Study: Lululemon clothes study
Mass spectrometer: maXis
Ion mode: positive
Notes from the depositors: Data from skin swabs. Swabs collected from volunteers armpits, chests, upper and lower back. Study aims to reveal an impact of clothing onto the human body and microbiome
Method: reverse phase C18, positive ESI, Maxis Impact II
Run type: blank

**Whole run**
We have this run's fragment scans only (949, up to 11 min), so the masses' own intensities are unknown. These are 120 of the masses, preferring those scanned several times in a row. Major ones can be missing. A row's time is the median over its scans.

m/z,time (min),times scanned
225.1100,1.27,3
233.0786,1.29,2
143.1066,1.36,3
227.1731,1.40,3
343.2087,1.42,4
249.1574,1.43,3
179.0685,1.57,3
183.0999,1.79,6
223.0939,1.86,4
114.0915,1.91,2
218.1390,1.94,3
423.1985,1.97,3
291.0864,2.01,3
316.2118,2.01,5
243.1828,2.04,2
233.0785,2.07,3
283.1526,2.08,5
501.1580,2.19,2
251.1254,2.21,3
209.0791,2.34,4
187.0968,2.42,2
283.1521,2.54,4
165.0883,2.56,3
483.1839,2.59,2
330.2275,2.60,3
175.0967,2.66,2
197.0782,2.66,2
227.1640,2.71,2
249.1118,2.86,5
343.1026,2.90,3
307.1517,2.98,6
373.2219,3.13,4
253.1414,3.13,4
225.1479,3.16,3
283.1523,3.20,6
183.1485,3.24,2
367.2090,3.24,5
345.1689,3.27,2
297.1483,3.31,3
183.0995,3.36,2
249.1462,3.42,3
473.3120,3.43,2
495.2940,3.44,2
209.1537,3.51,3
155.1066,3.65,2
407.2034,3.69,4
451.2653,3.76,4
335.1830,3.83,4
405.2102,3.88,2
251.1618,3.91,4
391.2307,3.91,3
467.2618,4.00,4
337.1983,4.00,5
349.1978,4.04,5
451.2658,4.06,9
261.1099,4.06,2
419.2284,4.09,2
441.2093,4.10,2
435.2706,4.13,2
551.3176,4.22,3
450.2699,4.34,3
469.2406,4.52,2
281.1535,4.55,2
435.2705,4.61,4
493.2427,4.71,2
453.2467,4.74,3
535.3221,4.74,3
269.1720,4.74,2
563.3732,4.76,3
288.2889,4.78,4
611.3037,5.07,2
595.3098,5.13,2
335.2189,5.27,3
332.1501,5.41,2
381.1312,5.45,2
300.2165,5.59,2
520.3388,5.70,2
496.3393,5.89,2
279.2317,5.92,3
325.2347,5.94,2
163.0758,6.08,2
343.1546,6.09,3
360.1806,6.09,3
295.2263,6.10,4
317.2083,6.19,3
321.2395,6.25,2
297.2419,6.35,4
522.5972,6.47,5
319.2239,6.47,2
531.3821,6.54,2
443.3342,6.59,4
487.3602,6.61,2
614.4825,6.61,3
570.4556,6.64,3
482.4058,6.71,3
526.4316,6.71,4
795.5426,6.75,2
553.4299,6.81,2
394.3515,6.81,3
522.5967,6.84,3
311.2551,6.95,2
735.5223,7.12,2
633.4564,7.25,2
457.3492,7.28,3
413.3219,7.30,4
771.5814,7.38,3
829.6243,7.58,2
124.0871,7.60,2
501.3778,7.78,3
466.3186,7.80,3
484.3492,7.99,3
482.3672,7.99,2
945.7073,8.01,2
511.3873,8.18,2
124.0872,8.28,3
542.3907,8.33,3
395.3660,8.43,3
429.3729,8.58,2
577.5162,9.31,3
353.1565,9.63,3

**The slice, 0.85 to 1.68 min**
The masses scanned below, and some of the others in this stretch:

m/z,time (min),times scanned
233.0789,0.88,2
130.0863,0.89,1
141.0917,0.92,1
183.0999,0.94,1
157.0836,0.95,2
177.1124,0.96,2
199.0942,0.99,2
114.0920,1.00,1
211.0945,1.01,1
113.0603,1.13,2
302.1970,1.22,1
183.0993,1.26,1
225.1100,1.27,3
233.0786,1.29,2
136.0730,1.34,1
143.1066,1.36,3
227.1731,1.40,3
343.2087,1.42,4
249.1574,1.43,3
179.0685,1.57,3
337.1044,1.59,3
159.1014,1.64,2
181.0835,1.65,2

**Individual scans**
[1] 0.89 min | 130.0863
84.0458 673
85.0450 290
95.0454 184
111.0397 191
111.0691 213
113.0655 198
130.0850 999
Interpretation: Likely formula C6H11NO2 ([M+H]+, ion C6H12NO2+). Confidence 0.78.
Peak formulas, by exact mass: 84.0458 C4H6NO+ (C2H6O lost); 130.0850 C6H12NO2+ (precursor)

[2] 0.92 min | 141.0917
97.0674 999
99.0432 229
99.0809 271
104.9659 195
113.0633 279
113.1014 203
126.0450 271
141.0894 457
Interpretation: The ion is C8H13O2+. This scan alone may not settle the call. Some main peaks are unassigned, so the spectrum may be mixed.

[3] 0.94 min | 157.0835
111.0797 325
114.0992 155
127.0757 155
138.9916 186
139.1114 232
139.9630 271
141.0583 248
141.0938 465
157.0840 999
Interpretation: Tentative composition C6H14NaO3+. This scan alone may not settle the call.

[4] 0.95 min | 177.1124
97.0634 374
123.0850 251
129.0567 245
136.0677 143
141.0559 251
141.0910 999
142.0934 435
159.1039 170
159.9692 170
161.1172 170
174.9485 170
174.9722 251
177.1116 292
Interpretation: The ion is C8H17O4+. This scan alone may not settle the call.

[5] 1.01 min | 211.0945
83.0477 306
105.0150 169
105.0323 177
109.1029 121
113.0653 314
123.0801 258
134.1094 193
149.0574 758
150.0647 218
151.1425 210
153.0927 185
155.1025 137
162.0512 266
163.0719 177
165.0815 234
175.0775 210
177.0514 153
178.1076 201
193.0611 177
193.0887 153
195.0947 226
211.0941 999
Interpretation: The ion is C11H15O4+. This scan alone may not settle the call.

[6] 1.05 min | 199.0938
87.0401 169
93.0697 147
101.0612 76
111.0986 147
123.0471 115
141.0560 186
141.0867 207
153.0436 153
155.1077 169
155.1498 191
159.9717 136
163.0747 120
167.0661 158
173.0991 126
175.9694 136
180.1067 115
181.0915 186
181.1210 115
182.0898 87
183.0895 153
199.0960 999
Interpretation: Tentative composition C10H15O4+. This scan alone may not settle the call. Some main peaks are unassigned, so the spectrum may be mixed.

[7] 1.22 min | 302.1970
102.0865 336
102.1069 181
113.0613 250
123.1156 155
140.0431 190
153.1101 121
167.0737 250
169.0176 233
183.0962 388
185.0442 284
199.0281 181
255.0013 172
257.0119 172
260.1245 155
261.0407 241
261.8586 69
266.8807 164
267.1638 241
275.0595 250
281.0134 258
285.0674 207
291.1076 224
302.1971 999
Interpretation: Tentative composition C15H28NO5+. This scan alone may not settle the call. Some main peaks are unassigned, so the spectrum may be mixed.

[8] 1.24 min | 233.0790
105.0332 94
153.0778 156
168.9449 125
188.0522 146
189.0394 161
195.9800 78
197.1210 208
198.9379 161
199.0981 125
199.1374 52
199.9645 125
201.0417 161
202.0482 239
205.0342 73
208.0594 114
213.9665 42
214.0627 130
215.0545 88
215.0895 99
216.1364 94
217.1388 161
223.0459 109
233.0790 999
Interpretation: Tentative composition C11H14NaO4+. This scan alone may not settle the call. Some main peaks are unassigned, so the spectrum may be mixed.

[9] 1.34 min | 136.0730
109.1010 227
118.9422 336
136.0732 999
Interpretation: Tentative composition C6H11NNaO+. This scan alone may not settle the call.

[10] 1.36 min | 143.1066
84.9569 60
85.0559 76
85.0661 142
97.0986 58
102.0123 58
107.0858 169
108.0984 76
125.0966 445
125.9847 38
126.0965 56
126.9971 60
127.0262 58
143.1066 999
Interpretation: Likely formula C8H14O2 ([M+H]+, ion C8H15O2+). This scan alone may not settle the call. Confidence 0.90.
Peak formulas, by exact mass: 85.0661 C5H9O+ (C3H6O lost); 107.0858 C8H11+ (2 H2O lost); 125.0966 C8H13O+ (H2O lost); 143.1066 C8H15O2+ (precursor)
Structure candidates for C8H14O2 [M+H]+, most likely first: CCCC1CCCC(=O)O1, p=0.07; gamma-Octanolactone, CCCCC1CCC(=O)O1, p=0.03; 4-hydroxy-6-methylhept-3-en-2-one, CC(=O)C=C(O)CC(C)C, p=0.03; not listed, p=0.87

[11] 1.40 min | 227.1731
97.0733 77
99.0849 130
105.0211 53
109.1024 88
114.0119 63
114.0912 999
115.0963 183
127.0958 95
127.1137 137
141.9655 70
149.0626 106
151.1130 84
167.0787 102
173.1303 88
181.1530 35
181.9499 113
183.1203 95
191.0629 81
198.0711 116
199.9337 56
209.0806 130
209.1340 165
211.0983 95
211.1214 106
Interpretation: The ion is C12H23N2O2+. This scan alone may not settle the call.

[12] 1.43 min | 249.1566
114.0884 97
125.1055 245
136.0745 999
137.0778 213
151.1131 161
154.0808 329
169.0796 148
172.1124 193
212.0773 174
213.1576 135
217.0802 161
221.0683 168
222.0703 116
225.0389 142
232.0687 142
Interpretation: The ion is C12H22N2NaO2+. This scan alone may not settle the call.

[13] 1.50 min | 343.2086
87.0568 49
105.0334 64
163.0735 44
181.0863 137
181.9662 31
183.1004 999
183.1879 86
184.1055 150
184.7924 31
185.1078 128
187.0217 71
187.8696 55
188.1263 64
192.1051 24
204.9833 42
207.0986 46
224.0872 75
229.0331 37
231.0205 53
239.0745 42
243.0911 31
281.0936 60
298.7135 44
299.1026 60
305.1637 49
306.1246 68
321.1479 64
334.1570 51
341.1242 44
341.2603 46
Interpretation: The ion is C16H32NaO6+. This scan alone may not settle the call. Confidence 0.95.
Peak formulas, by exact mass: 105.0334 C7H5O+; 181.0863 C10H13O3+

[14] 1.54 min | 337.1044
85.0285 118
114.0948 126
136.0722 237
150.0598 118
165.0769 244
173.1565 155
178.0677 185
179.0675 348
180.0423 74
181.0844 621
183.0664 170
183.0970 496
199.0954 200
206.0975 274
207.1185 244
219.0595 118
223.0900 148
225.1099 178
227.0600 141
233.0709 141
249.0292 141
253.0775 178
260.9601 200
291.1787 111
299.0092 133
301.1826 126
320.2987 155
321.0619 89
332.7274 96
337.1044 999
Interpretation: Tentative composition C18H18NaO5+. This ion alone may not settle the call.

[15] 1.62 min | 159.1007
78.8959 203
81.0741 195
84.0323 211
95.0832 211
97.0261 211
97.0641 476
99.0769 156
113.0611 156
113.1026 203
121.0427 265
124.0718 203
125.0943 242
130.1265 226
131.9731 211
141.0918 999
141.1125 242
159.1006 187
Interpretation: Tentative composition C8H15O3+. Some main peaks are unassigned, so the spectrum may be mixed.

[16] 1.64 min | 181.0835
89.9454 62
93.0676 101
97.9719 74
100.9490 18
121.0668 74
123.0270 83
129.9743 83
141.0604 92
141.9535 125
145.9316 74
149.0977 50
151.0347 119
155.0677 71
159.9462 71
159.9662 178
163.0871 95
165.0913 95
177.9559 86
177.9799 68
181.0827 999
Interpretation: The ion is C8H14NaO3+. This ion alone may not settle the call.

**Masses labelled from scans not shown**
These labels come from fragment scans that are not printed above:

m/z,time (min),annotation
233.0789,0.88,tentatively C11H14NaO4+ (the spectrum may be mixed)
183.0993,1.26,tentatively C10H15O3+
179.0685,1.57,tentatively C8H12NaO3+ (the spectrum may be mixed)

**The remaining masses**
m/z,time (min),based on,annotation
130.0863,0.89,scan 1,probably C6H11NO2 [M+H]+
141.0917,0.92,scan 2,probably C8H13O2+ (the spectrum may be mixed)
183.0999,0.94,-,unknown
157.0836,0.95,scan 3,tentatively C6H14NaO3+
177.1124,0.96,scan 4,probably C8H17O4+
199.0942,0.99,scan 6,tentatively C10H15O4+ (the spectrum may be mixed)
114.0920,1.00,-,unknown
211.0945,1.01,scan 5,probably C11H15O4+
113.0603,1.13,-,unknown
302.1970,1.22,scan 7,tentatively C15H28NO5+ (the spectrum may be mixed)
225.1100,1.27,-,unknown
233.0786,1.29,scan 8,tentatively C11H14NaO4+ (the spectrum may be mixed)
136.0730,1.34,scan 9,tentatively C6H11NNaO+
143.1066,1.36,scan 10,probably C8H14O2 [M+H]+
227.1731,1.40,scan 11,probably C12H23N2O2+
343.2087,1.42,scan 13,probably C16H32NaO6+
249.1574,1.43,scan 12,probably C12H22N2NaO2+
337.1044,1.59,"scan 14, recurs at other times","tentatively C18H18NaO5+ (perhaps background, or a peak's tail)"
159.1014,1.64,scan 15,tentatively C8H15O3+ (the spectrum may be mixed)
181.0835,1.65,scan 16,probably C8H14NaO3+